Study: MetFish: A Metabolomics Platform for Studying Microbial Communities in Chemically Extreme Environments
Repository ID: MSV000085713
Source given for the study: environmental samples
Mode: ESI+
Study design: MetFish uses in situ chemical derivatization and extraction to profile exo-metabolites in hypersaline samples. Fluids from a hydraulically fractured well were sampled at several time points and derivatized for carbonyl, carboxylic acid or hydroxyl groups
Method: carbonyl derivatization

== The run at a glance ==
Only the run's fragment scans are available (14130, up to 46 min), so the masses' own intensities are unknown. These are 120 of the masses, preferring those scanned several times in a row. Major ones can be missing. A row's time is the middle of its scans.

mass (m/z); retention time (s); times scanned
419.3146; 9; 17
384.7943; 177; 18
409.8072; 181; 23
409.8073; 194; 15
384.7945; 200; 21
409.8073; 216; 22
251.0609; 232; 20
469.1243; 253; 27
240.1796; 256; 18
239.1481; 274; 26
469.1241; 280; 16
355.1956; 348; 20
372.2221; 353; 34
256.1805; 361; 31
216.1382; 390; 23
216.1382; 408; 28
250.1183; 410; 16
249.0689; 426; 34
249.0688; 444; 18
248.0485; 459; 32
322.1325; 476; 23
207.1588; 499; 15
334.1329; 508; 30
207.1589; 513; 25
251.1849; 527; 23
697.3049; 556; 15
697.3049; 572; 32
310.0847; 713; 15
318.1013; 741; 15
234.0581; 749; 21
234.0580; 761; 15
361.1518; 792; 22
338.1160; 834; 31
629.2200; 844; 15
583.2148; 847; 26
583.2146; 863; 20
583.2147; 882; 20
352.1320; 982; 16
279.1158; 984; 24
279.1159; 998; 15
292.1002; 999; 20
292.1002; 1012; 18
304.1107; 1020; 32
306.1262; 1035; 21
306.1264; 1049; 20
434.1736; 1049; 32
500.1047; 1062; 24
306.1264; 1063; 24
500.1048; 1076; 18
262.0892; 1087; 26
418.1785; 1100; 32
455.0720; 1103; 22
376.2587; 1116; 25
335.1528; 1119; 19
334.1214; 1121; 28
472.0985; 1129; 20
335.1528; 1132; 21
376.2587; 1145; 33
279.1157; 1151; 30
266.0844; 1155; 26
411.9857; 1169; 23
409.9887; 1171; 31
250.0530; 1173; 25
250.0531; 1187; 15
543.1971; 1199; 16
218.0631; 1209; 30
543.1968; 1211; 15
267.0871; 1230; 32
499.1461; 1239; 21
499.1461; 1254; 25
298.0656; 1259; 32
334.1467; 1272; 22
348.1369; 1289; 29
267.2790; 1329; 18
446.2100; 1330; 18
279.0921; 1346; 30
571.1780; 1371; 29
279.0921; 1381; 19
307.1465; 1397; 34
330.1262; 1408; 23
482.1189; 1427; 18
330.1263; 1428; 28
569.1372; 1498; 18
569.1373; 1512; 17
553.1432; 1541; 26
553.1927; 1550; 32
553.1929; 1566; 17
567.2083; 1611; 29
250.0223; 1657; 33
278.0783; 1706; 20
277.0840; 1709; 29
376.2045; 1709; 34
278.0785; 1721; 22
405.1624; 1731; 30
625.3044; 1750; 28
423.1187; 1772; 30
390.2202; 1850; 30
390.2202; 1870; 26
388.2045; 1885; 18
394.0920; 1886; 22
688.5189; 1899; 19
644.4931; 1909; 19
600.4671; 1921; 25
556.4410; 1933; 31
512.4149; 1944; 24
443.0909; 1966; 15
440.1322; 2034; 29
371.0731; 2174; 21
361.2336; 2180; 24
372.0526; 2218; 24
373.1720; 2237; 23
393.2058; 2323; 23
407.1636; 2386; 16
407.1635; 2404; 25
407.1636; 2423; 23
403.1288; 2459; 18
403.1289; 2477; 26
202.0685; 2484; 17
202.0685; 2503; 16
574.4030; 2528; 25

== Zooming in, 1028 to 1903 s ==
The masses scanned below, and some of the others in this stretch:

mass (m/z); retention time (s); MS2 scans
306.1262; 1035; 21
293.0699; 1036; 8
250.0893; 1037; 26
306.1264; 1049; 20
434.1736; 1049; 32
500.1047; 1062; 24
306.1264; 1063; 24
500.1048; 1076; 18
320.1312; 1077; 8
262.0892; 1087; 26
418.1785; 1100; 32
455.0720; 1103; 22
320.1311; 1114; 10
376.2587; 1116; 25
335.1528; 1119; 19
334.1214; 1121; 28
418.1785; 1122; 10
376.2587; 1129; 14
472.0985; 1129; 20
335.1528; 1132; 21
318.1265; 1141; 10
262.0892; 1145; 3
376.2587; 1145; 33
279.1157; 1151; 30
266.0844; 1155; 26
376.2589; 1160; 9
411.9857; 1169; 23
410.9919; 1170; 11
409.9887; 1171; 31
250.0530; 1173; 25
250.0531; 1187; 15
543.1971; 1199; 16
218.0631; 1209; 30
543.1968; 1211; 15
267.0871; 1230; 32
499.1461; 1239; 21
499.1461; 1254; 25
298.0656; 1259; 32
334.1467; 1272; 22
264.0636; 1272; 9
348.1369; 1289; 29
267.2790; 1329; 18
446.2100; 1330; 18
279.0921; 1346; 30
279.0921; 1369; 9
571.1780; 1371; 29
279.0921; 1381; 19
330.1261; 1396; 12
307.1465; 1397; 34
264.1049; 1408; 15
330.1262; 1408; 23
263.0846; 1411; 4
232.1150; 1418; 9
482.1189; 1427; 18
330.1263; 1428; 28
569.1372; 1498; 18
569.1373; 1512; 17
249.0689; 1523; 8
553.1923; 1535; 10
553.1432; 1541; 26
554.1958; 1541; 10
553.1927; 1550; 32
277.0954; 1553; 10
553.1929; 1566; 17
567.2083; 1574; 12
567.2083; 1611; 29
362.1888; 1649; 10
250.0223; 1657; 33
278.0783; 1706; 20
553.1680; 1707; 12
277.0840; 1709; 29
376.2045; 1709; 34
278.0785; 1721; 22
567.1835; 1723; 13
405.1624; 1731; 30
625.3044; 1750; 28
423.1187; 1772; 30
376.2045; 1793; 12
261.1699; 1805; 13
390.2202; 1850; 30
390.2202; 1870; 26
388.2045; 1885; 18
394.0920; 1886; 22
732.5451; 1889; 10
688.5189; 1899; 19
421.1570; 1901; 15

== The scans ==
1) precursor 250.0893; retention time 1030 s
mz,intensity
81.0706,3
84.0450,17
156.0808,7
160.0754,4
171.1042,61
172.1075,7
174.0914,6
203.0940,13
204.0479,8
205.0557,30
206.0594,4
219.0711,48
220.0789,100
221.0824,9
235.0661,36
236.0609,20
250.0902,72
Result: Ion C13H16NO2S+, likely [M+H]+ of C13H15NO2S; structure open. A better scan would help confirm this.
Peak formulas, by exact mass: m/z 250.0902 precursor | m/z 220.0789 C12H14NOS+ | m/z 204.0479 C11H10NOS+ | m/z 160.0754 C10H10NO+ | m/z 156.0808 C11H10N+ | m/z 84.0450 C4H6NO+

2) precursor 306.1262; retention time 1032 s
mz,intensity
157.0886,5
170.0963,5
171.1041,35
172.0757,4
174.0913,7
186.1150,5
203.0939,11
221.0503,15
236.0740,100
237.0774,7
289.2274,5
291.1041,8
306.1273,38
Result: Ion C15H20N3O2S+, likely [M+H]+ of C15H19N3O2S; structure open.
Peak formulas, by exact mass: m/z 306.1273 precursor | m/z 170.0963 C12H12N+
Candidates for C15H19N3O2S [M+H]+, with the chance of each: CC(C)=NNS(=O)(=O)c1cccc2c(N(C)C)cccc12 0.57 | CCC=NNS(=O)(=O)c1cccc2c(N(C)C)cccc12 0.04 | something else 0.39

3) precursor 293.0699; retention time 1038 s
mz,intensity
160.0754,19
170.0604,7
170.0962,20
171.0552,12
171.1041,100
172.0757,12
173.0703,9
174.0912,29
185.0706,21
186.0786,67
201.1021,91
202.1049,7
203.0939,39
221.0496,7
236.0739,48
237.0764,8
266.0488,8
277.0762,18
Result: Ion formula probably C12H13N4O3S+.
Peak formulas, by exact mass: m/z 221.0496 C9H9N4OS+ | m/z 203.0939 C10H11N4O+ | m/z 201.1021 C12H13N2O+ | m/z 185.0706 C11H9N2O+ | m/z 173.0703 C10H9N2O+ | m/z 172.0757 C11H10NO+ | m/z 170.0604 C11H8NO+ | m/z 160.0754 C10H10NO+

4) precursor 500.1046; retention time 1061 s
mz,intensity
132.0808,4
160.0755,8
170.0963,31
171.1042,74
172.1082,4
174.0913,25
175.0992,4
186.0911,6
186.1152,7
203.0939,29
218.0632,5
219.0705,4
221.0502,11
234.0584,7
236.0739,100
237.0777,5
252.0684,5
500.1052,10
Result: Ion formula probably C22H22N5O5S2+.
Peak formulas, by exact mass: m/z 500.1052 precursor | m/z 234.0584 C12H12NO2S+ | m/z 186.0911 C12H12NO+ | m/z 170.0963 C12H12N+ | m/z 160.0755 C10H10NO+

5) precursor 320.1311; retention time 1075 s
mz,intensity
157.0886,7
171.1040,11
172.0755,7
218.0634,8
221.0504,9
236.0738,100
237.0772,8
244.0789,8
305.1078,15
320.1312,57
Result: Ion C17H22NO3S+, likely [M+H]+ of C17H21NO3S; structure open.
Peak formulas, by exact mass: m/z 320.1312 precursor | m/z 244.0789 C14H14NOS+ | m/z 218.0634 C12H12NOS+ | m/z 172.0755 C11H10NO+
Candidates for C17H21NO3S [M+H]+, with the chance of each: CC(=O)CC(C)S(=O)(=O)c1cccc2c(N(C)C)cccc12 (in silico) 0.11 | something else 0.89

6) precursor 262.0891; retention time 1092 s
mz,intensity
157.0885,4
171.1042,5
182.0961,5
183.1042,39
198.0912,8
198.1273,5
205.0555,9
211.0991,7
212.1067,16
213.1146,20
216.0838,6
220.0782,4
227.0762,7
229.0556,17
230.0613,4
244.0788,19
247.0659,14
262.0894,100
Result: Ion C14H16NO2S+, likely [M+H]+ of C14H15NO2S; structure open.
Peak formulas, by exact mass: m/z 262.0894 precursor | m/z 244.0788 C14H14NOS+ | m/z 220.0782 C12H14NOS+ | m/z 216.0838 C13H14NS+ | m/z 212.1067 C14H14NO+ | m/z 198.1273 C14H16N+ | m/z 198.0912 C13H12NO+ | m/z 182.0961 C13H12N+

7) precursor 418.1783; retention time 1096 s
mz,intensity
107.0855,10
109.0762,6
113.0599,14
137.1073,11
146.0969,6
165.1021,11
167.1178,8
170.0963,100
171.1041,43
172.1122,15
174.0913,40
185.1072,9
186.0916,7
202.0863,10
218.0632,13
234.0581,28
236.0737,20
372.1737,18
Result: Ion C21H28N3O4S+, likely [M+H]+ of C21H27N3O4S; structure open. Class: Naphthalenes.
Peak formulas, by exact mass: m/z 372.1737 C20H26N3O2S+ | m/z 234.0581 C12H12NO2S+ | m/z 202.0863 C12H12NO2+ | m/z 186.0916 C12H12NO+ | m/z 185.1072 C12H13N2+ | m/z 172.1122 C12H14N+ | m/z 170.0963 C12H12N+ | m/z 167.1178 C9H15N2O+ | m/z 165.1021 C9H13N2O+ | m/z 146.0969 C10H12N+ | m/z 137.1073 C8H13N2+ | m/z 113.0599 C6H9O2+ | m/z 109.0762 C6H9N2+ | m/z 107.0855 C8H11+

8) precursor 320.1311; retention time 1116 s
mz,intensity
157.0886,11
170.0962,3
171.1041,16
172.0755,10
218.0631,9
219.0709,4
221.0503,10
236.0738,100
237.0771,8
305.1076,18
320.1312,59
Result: Ion C17H22NO3S+, likely [M+H]+ of C17H21NO3S; structure open.
Peak formulas, by exact mass: m/z 320.1312 precursor | m/z 218.0631 C12H12NOS+ | m/z 172.0755 C11H10NO+
Candidates for C17H21NO3S [M+H]+, with the chance of each: CC(=O)CC(C)S(=O)(=O)c1cccc2c(N(C)C)cccc12 (in silico) 0.11 | something else 0.89

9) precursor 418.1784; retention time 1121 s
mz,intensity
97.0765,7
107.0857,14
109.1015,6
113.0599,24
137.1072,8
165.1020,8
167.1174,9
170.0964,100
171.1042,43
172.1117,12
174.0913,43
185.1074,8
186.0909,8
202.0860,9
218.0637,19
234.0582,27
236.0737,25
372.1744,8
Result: Ion C21H28N3O4S+, likely [M+H]+ of C21H27N3O4S; structure open.
Peak formulas, by exact mass: m/z 372.1744 C20H26N3O2S+ | m/z 234.0582 C12H12NO2S+ | m/z 218.0637 C12H12NOS+ | m/z 202.0860 C12H12NO2+ | m/z 186.0909 C12H12NO+ | m/z 185.1074 C12H13N2+ | m/z 172.1117 C12H14N+ | m/z 170.0964 C12H12N+ | m/z 167.1174 C9H15N2O+ | m/z 165.1020 C9H13N2O+ | m/z 137.1072 C8H13N2+ | m/z 113.0599 C6H9O2+ | m/z 109.1015 C8H13+ | m/z 107.0857 C8H11+ | m/z 97.0765 C5H9N2+

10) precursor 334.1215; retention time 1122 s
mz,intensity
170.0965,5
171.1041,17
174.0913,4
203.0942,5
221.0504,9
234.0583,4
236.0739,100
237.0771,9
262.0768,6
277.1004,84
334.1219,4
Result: Ion C16H20N3O3S+, likely [M+H]+ of C16H19N3O3S; structure open. Class: Naphthalenes.
Peak formulas, by exact mass: m/z 334.1219 precursor | m/z 277.1004 C14H17N2O2S+ | m/z 170.0965 C12H12N+

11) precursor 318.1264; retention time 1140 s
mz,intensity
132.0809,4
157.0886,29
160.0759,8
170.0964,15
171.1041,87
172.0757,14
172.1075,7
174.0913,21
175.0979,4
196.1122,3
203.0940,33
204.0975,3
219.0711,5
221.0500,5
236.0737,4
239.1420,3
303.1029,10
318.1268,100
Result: Ion C16H20N3O2S+, likely [M+H]+ of C16H19N3O2S; structure open.
Peak formulas, by exact mass: m/z 318.1268 precursor | m/z 172.0757 C11H10NO+ | m/z 170.0964 C12H12N+ | m/z 160.0759 C10H10NO+ | m/z 132.0809 C9H10N+

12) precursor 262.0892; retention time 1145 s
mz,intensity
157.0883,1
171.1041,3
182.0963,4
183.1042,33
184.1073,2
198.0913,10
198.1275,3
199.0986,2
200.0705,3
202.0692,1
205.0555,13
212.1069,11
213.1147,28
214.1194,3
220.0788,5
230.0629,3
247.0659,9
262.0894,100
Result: Ion C14H16NO2S+, likely [M+H]+ of C14H15NO2S; structure open.
Peak formulas, by exact mass: m/z 262.0894 precursor | m/z 230.0629 C13H12NOS+ | m/z 220.0788 C12H14NOS+ | m/z 212.1069 C14H14NO+ | m/z 202.0692 C12H12NS+ | m/z 200.0705 C12H10NO2+ | m/z 198.1275 C14H16N+ | m/z 198.0913 C13H12NO+ | m/z 182.0963 C13H12N+

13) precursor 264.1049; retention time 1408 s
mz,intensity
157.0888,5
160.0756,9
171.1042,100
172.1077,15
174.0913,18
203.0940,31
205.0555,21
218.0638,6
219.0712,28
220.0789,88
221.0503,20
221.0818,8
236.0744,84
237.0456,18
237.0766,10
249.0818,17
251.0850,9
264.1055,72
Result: Ion C14H18NO2S+, likely [M+H]+ of C14H17NO2S; structure open. Class: Naphthalenes.
Peak formulas, by exact mass: m/z 264.1055 precursor | m/z 220.0789 C12H14NOS+ | m/z 218.0638 C12H12NOS+ | m/z 160.0756 C10H10NO+
Candidates for C14H17NO2S [M+H]+, with the chance of each: ethyl (R)-5-(dimethylamino)naphthalene-1-sulfinate, CCOS(=O)c1cccc2c(N(C)C)cccc12 0.11 | 5-ethylsulfonyl-N,N-dimethylnaphthalen-1-amine, CCS(=O)(=O)c1cccc2c(N(C)C)cccc12 0.06 | something else 0.83

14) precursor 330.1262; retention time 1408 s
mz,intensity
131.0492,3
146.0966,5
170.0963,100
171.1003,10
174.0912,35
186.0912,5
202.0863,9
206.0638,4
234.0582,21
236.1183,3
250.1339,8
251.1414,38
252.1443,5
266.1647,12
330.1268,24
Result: Ion C17H20N3O2S+, likely [M+H]+ of C17H19N3O2S; structure open. Class: Naphthalenes.
Peak formulas, by exact mass: m/z 330.1268 precursor | m/z 266.1647 C17H20N3+ | m/z 250.1339 C16H16N3+ | m/z 234.0582 C12H12NO2S+ | m/z 206.0638 C11H12NOS+ | m/z 202.0863 C12H12NO2+ | m/z 186.0912 C12H12NO+ | m/z 170.0963 C12H12N+ | m/z 146.0966 C10H12N+
Candidates for C17H19N3O2S [M+H]+, with the chance of each: Cc1cc(C)n(S(=O)(=O)c2cccc3c(N(C)C)cccc23)n1 (in silico) 0.15 | something else 0.85

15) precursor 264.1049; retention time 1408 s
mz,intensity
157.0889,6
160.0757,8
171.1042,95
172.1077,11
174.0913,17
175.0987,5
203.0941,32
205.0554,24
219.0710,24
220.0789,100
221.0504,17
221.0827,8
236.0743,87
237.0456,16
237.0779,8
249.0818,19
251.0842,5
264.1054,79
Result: Ion C14H18NO2S+, likely [M+H]+ of C14H17NO2S; structure open.
Peak formulas, by exact mass: m/z 264.1054 precursor | m/z 220.0789 C12H14NOS+ | m/z 160.0757 C10H10NO+
Candidates for C14H17NO2S [M+H]+, with the chance of each: ethyl (R)-5-(dimethylamino)naphthalene-1-sulfinate, CCOS(=O)c1cccc2c(N(C)C)cccc12 0.11 | 5-ethylsulfonyl-N,N-dimethylnaphthalen-1-amine, CCS(=O)(=O)c1cccc2c(N(C)C)cccc12 0.06 | something else 0.83

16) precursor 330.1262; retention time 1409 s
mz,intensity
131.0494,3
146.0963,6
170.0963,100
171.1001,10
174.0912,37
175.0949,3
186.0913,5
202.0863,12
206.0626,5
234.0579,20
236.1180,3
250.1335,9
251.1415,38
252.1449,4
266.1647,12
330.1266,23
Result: Ion C17H20N3O2S+, likely [M+H]+ of C17H19N3O2S; structure open.
Peak formulas, by exact mass: m/z 330.1266 precursor | m/z 266.1647 C17H20N3+ | m/z 250.1335 C16H16N3+ | m/z 234.0579 C12H12NO2S+ | m/z 202.0863 C12H12NO2+ | m/z 186.0913 C12H12NO+ | m/z 170.0963 C12H12N+ | m/z 146.0963 C10H12N+
Candidates for C17H19N3O2S [M+H]+, with the chance of each: Cc1cc(C)n(S(=O)(=O)c2cccc3c(N(C)C)cccc23)n1 (in silico) 0.15 | something else 0.85

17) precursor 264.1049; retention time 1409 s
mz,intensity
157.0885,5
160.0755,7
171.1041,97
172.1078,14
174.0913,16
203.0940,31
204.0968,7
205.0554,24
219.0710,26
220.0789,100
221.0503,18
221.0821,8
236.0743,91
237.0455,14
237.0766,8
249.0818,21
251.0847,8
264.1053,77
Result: Ion C14H18NO2S+, likely [M+H]+ of C14H17NO2S; structure open. Class: Naphthalenes.
Peak formulas, by exact mass: m/z 264.1053 precursor | m/z 220.0789 C12H14NOS+ | m/z 160.0755 C10H10NO+
Candidates for C14H17NO2S [M+H]+, with the chance of each: ethyl (R)-5-(dimethylamino)naphthalene-1-sulfinate, CCOS(=O)c1cccc2c(N(C)C)cccc12 0.11 | 5-ethylsulfonyl-N,N-dimethylnaphthalen-1-amine, CCS(=O)(=O)c1cccc2c(N(C)C)cccc12 0.06 | something else 0.83

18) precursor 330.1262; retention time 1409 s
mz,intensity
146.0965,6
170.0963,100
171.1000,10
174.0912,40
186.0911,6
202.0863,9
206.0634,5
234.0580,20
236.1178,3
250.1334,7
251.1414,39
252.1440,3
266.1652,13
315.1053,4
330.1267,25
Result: Ion C17H20N3O2S+, likely [M+H]+ of C17H19N3O2S; structure open.
Peak formulas, by exact mass: m/z 330.1267 precursor | m/z 266.1652 C17H20N3+ | m/z 250.1334 C16H16N3+ | m/z 234.0580 C12H12NO2S+ | m/z 206.0634 C11H12NOS+ | m/z 202.0863 C12H12NO2+ | m/z 186.0911 C12H12NO+ | m/z 170.0963 C12H12N+ | m/z 146.0965 C10H12N+
Candidates for C17H19N3O2S [M+H]+, with the chance of each: Cc1cc(C)n(S(=O)(=O)c2cccc3c(N(C)C)cccc23)n1 (in silico) 0.15 | something else 0.85

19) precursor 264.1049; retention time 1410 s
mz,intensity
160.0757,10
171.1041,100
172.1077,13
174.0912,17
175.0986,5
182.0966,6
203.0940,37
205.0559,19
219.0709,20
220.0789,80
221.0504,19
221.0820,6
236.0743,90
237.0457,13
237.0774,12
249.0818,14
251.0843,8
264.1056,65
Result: Ion C14H18NO2S+, likely [M+H]+ of C14H17NO2S; structure open. Class: Naphthalenes.
Peak formulas, by exact mass: m/z 264.1056 precursor | m/z 220.0789 C12H14NOS+ | m/z 182.0966 C13H12N+ | m/z 160.0757 C10H10NO+
Candidates for C14H17NO2S [M+H]+, with the chance of each: ethyl (R)-5-(dimethylamino)naphthalene-1-sulfinate, CCOS(=O)c1cccc2c(N(C)C)cccc12 0.11 | 5-ethylsulfonyl-N,N-dimethylnaphthalen-1-amine, CCS(=O)(=O)c1cccc2c(N(C)C)cccc12 0.06 | something else 0.83

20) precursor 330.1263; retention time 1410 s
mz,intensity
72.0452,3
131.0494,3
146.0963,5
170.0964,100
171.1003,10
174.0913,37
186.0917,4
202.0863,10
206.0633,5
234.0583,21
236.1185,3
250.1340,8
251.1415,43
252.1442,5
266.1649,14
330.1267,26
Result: Ion C17H20N3O2S+, likely [M+H]+ of C17H19N3O2S; structure open.
Peak formulas, by exact mass: m/z 330.1267 precursor | m/z 266.1649 C17H20N3+ | m/z 250.1340 C16H16N3+ | m/z 234.0583 C12H12NO2S+ | m/z 206.0633 C11H12NOS+ | m/z 202.0863 C12H12NO2+ | m/z 170.0964 C12H12N+ | m/z 146.0963 C10H12N+
Candidates for C17H19N3O2S [M+H]+, with the chance of each: Cc1cc(C)n(S(=O)(=O)c2cccc3c(N(C)C)cccc23)n1 (in silico) 0.15 | something else 0.85

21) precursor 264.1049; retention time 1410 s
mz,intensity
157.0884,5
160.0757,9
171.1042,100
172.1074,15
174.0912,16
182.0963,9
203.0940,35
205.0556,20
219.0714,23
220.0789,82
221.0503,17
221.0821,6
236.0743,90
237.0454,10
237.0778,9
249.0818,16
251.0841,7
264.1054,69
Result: Ion C14H18NO2S+, likely [M+H]+ of C14H17NO2S; structure open.
Peak formulas, by exact mass: m/z 264.1054 precursor | m/z 220.0789 C12H14NOS+ | m/z 182.0963 C13H12N+ | m/z 160.0757 C10H10NO+
Candidates for C14H17NO2S [M+H]+, with the chance of each: ethyl (R)-5-(dimethylamino)naphthalene-1-sulfinate, CCOS(=O)c1cccc2c(N(C)C)cccc12 0.11 | 5-ethylsulfonyl-N,N-dimethylnaphthalen-1-amine, CCS(=O)(=O)c1cccc2c(N(C)C)cccc12 0.06 | something else 0.83

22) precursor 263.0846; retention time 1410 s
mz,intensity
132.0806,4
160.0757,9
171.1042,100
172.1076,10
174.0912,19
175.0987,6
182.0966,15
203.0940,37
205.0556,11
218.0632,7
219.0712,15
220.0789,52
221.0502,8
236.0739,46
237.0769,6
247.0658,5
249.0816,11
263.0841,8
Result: Ion C13H15N2O2S+, likely [M+H]+ of C13H14N2O2S; structure open.
Peak formulas, by exact mass: m/z 263.0841 precursor | m/z 220.0789 C12H14NOS+ | m/z 218.0632 C12H12NOS+ | m/z 182.0966 C13H12N+ | m/z 160.0757 C10H10NO+ | m/z 132.0806 C9H10N+

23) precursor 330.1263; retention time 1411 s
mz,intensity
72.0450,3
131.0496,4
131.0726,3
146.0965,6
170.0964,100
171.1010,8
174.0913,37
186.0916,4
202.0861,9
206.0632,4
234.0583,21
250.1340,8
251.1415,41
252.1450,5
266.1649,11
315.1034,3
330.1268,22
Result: Ion C17H20N3O2S+, likely [M+H]+ of C17H19N3O2S; structure open.
Peak formulas, by exact mass: m/z 330.1268 precursor | m/z 266.1649 C17H20N3+ | m/z 250.1340 C16H16N3+ | m/z 234.0583 C12H12NO2S+ | m/z 206.0632 C11H12NOS+ | m/z 202.0861 C12H12NO2+ | m/z 170.0964 C12H12N+ | m/z 146.0965 C10H12N+
Candidates for C17H19N3O2S [M+H]+, with the chance of each: Cc1cc(C)n(S(=O)(=O)c2cccc3c(N(C)C)cccc23)n1 (in silico) 0.15 | something else 0.85

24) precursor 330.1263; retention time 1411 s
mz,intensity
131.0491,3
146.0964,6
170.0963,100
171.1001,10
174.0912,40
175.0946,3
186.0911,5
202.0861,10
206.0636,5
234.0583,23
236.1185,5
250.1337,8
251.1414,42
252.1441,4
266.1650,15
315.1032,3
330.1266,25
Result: Ion C17H20N3O2S+, likely [M+H]+ of C17H19N3O2S; structure open.
Peak formulas, by exact mass: m/z 330.1266 precursor | m/z 266.1650 C17H20N3+ | m/z 250.1337 C16H16N3+ | m/z 236.1185 C15H14N3+ | m/z 234.0583 C12H12NO2S+ | m/z 206.0636 C11H12NOS+ | m/z 202.0861 C12H12NO2+ | m/z 186.0911 C12H12NO+ | m/z 170.0963 C12H12N+ | m/z 146.0964 C10H12N+
Candidates for C17H19N3O2S [M+H]+, with the chance of each: Cc1cc(C)n(S(=O)(=O)c2cccc3c(N(C)C)cccc23)n1 (in silico) 0.15 | something else 0.85

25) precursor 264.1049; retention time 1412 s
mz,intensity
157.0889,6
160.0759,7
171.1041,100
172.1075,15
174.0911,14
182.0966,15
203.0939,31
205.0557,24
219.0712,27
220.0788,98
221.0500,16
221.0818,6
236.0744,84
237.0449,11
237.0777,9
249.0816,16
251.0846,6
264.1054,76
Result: Ion C14H18NO2S+, likely [M+H]+ of C14H17NO2S; structure open.
Peak formulas, by exact mass: m/z 264.1054 precursor | m/z 220.0788 C12H14NOS+ | m/z 182.0966 C13H12N+ | m/z 160.0759 C10H10NO+
Candidates for C14H17NO2S [M+H]+, with the chance of each: ethyl (R)-5-(dimethylamino)naphthalene-1-sulfinate, CCOS(=O)c1cccc2c(N(C)C)cccc12 0.11 | 5-ethylsulfonyl-N,N-dimethylnaphthalen-1-amine, CCS(=O)(=O)c1cccc2c(N(C)C)cccc12 0.06 | something else 0.83

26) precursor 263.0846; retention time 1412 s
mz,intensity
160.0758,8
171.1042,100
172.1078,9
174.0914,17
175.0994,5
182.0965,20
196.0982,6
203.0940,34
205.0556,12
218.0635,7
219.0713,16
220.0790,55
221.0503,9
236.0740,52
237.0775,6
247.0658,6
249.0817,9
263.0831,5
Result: Ion C13H15N2O2S+, likely [M+H]+ of C13H14N2O2S; structure open. Class: Naphthalenes.
Peak formulas, by exact mass: m/z 263.0831 precursor | m/z 220.0790 C12H14NOS+ | m/z 218.0635 C12H12NOS+ | m/z 182.0965 C13H12N+ | m/z 160.0758 C10H10NO+

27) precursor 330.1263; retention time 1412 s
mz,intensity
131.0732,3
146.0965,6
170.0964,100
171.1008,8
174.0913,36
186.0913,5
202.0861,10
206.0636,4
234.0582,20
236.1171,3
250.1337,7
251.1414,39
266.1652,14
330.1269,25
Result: Ion C17H20N3O2S+, likely [M+H]+ of C17H19N3O2S; structure open.
Peak formulas, by exact mass: m/z 330.1269 precursor | m/z 266.1652 C17H20N3+ | m/z 250.1337 C16H16N3+ | m/z 234.0582 C12H12NO2S+ | m/z 206.0636 C11H12NOS+ | m/z 202.0861 C12H12NO2+ | m/z 186.0913 C12H12NO+ | m/z 170.0964 C12H12N+ | m/z 146.0965 C10H12N+
Candidates for C17H19N3O2S [M+H]+, with the chance of each: Cc1cc(C)n(S(=O)(=O)c2cccc3c(N(C)C)cccc23)n1 (in silico) 0.15 | something else 0.85

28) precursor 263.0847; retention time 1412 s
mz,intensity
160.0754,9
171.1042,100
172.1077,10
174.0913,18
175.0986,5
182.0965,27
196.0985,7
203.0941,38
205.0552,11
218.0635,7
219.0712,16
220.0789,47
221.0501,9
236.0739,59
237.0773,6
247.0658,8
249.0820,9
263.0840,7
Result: Ion C13H15N2O2S+, likely [M+H]+ of C13H14N2O2S; structure open.
Peak formulas, by exact mass: m/z 263.0840 precursor | m/z 220.0789 C12H14NOS+ | m/z 218.0635 C12H12NOS+ | m/z 182.0965 C13H12N+ | m/z 160.0754 C10H10NO+

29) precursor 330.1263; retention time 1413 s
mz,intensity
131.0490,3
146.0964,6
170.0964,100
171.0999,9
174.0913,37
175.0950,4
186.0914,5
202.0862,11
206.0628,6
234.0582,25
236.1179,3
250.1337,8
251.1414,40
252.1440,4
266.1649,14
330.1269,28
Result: Ion C17H20N3O2S+, likely [M+H]+ of C17H19N3O2S; structure open.
Peak formulas, by exact mass: m/z 330.1269 precursor | m/z 266.1649 C17H20N3+ | m/z 250.1337 C16H16N3+ | m/z 234.0582 C12H12NO2S+ | m/z 202.0862 C12H12NO2+ | m/z 186.0914 C12H12NO+ | m/z 170.0964 C12H12N+ | m/z 146.0964 C10H12N+
Candidates for C17H19N3O2S [M+H]+, with the chance of each: Cc1cc(C)n(S(=O)(=O)c2cccc3c(N(C)C)cccc23)n1 (in silico) 0.15 | something else 0.85

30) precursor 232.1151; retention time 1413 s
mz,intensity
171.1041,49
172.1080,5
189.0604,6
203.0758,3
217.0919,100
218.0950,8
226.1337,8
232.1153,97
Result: Ion C14H18NS+, likely [M+H]+ of C14H17NS; structure open.

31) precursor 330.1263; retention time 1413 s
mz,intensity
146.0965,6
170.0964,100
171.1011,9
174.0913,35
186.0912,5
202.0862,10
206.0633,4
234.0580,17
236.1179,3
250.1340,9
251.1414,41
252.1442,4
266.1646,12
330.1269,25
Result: Ion C17H20N3O2S+, likely [M+H]+ of C17H19N3O2S; structure open.
Peak formulas, by exact mass: m/z 330.1269 precursor | m/z 266.1646 C17H20N3+ | m/z 250.1340 C16H16N3+ | m/z 234.0580 C12H12NO2S+ | m/z 202.0862 C12H12NO2+ | m/z 186.0912 C12H12NO+ | m/z 170.0964 C12H12N+ | m/z 146.0965 C10H12N+
Candidates for C17H19N3O2S [M+H]+, with the chance of each: Cc1cc(C)n(S(=O)(=O)c2cccc3c(N(C)C)cccc23)n1 (in silico) 0.15 | something else 0.85

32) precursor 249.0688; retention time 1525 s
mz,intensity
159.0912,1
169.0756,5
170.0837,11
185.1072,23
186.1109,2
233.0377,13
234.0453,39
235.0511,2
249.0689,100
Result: Ion C12H13N2O2S+, likely [M+H]+ of C12H12N2O2S; structure open.
Peak formulas, by exact mass: m/z 249.0689 precursor | m/z 233.0377 C11H9N2O2S+ | m/z 185.1072 C12H13N2+ | m/z 169.0756 C11H9N2+

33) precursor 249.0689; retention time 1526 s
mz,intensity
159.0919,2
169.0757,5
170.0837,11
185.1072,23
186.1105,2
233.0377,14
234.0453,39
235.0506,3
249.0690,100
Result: Ion C12H13N2O2S+, likely [M+H]+ of C12H12N2O2S; structure open.
Peak formulas, by exact mass: m/z 249.0690 precursor | m/z 233.0377 C11H9N2O2S+ | m/z 185.1072 C12H13N2+ | m/z 169.0757 C11H9N2+ | m/z 159.0919 C10H11N2+

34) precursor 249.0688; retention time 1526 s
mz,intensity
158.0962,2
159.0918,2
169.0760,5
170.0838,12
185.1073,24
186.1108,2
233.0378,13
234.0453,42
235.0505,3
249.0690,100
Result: Ion C12H13N2O2S+, likely [M+H]+ of C12H12N2O2S; structure open.
Peak formulas, by exact mass: m/z 249.0690 precursor | m/z 233.0378 C11H9N2O2S+ | m/z 185.1073 C12H13N2+ | m/z 169.0760 C11H9N2+

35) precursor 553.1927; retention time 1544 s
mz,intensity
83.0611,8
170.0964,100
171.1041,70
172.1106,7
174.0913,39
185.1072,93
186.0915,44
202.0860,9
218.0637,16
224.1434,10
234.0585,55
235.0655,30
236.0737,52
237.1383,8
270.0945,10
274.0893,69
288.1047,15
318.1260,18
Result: Ion C28H33N4O4S2+, likely [M+H]+ of C28H32N4O4S2; structure open.
Peak formulas, by exact mass: m/z 235.0655 C10H11N4OS+ | m/z 234.0585 C12H12NO2S+ | m/z 218.0637 C12H12NOS+ | m/z 202.0860 C12H12NO2+ | m/z 186.0915 C12H12NO+ | m/z 185.1072 C12H13N2+ | m/z 170.0964 C12H12N+ | m/z 83.0611 C4H7N2+

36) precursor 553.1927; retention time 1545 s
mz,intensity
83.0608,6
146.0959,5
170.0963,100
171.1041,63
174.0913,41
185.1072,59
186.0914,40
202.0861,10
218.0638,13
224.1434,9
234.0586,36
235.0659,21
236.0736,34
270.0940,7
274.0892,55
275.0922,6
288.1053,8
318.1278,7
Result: Ion C28H33N4O4S2+, likely [M+H]+ of C28H32N4O4S2; structure open.
Peak formulas, by exact mass: m/z 235.0659 C10H11N4OS+ | m/z 234.0586 C12H12NO2S+ | m/z 218.0638 C12H12NOS+ | m/z 202.0861 C12H12NO2+ | m/z 186.0914 C12H12NO+ | m/z 185.1072 C12H13N2+ | m/z 170.0963 C12H12N+ | m/z 146.0959 C10H12N+ | m/z 83.0608 C4H7N2+

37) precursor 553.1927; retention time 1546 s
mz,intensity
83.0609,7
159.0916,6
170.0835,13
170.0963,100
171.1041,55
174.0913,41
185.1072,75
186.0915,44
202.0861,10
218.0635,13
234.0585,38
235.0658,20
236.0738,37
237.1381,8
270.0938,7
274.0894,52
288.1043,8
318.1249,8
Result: Ion C28H33N4O4S2+, likely [M+H]+ of C28H32N4O4S2; structure open.
Peak formulas, by exact mass: m/z 235.0658 C10H11N4OS+ | m/z 234.0585 C12H12NO2S+ | m/z 218.0635 C12H12NOS+ | m/z 202.0861 C12H12NO2+ | m/z 186.0915 C12H12NO+ | m/z 185.1072 C12H13N2+ | m/z 170.0963 C12H12N+ | m/z 170.0835 C8H12NO3+ | m/z 159.0916 C10H11N2+ | m/z 83.0609 C4H7N2+

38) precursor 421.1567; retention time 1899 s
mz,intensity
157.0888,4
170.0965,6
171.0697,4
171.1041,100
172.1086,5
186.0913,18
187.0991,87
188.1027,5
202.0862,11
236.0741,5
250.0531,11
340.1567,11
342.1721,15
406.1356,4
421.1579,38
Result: Ion C24H25N2O3S+, likely [M+H]+ of C24H24N2O3S; structure open.
Peak formulas, by exact mass: m/z 421.1579 precursor | m/z 202.0862 C12H12NO2+ | m/z 186.0913 C12H12NO+ | m/z 170.0965 C12H12N+

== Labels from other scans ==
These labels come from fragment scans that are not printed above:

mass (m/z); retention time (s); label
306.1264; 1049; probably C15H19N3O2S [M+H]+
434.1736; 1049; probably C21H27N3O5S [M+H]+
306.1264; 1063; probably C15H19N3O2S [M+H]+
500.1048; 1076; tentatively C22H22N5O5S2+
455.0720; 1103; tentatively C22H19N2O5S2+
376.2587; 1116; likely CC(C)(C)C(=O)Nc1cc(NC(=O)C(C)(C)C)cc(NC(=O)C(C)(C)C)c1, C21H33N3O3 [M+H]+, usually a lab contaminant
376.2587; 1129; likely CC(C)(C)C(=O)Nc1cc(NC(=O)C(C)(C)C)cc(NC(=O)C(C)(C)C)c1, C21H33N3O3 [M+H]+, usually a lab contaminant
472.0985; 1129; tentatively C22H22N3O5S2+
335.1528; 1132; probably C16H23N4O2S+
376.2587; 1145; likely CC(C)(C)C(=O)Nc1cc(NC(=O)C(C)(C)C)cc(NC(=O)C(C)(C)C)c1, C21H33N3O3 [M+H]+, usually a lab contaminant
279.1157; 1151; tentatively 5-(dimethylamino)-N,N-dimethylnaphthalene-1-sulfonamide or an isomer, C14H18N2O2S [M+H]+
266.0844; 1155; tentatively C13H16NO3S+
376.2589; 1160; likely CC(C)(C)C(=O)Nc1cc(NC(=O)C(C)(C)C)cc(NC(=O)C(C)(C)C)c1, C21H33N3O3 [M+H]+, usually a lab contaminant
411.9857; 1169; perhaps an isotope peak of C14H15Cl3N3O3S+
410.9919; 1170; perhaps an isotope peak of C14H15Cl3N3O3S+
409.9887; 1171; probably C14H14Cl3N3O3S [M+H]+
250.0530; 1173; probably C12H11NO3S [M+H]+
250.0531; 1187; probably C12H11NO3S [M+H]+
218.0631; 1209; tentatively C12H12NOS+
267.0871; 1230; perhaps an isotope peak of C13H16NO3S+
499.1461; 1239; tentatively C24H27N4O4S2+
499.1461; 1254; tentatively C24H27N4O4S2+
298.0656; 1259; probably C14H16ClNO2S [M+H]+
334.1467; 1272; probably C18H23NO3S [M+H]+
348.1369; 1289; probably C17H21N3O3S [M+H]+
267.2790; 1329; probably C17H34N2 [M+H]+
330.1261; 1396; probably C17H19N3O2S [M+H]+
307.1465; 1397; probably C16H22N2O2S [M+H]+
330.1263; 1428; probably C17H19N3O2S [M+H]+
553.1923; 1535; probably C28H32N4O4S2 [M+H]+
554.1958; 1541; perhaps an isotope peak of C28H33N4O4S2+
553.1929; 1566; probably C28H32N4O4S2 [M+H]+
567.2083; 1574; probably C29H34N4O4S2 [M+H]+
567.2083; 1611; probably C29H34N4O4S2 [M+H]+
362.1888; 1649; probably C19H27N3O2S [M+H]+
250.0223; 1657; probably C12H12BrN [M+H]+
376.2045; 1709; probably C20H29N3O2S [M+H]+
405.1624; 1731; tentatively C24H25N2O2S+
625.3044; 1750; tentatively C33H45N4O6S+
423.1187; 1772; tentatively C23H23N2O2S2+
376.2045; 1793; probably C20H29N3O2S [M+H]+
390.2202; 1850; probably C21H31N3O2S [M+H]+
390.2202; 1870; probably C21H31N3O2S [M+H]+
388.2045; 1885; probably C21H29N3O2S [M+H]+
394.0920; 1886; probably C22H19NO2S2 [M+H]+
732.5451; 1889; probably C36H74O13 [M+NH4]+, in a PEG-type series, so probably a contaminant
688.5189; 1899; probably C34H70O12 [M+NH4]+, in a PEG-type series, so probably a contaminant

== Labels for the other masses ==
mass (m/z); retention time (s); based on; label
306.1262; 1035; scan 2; probably C15H19N3O2S [M+H]+
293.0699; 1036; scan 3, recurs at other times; tentatively C12H13N4O3S+ (perhaps background, or a peak's tail)
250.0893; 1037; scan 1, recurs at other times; probably C13H15NO2S [M+H]+ (perhaps background, or a peak's tail)
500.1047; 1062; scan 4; tentatively C22H22N5O5S2+
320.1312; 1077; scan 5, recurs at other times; probably C17H21NO3S [M+H]+ (perhaps background, or a peak's tail)
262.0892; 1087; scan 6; probably C14H15NO2S [M+H]+
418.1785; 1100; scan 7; probably C21H27N3O4S [M+H]+
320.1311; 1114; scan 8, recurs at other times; probably C17H21NO3S [M+H]+ (perhaps background, or a peak's tail)
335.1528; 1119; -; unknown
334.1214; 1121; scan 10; probably C16H19N3O3S [M+H]+
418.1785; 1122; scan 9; probably C21H27N3O4S [M+H]+
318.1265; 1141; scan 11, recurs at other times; probably C16H19N3O2S [M+H]+ (perhaps background, or a peak's tail)
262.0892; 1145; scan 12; probably C14H15NO2S [M+H]+
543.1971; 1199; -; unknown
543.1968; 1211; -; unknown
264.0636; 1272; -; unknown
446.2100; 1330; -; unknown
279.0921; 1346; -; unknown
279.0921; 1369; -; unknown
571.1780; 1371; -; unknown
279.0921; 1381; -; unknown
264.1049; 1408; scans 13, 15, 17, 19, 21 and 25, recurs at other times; probably C14H17NO2S [M+H]+ (perhaps background, or a peak's tail)
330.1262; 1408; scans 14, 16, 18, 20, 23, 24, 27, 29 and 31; probably C17H19N3O2S [M+H]+
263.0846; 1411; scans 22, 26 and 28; probably C13H14N2O2S [M+H]+
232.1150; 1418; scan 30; probably C14H17NS [M+H]+
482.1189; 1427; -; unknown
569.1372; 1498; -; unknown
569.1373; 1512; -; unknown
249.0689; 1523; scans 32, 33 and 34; probably C12H12N2O2S [M+H]+
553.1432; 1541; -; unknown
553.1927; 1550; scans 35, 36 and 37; probably C28H32N4O4S2 [M+H]+
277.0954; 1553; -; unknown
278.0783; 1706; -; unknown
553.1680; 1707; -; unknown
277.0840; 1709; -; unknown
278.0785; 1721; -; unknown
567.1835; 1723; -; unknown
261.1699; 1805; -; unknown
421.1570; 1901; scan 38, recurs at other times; probably C24H24N2O3S [M+H]+ (perhaps background, or a peak's tail)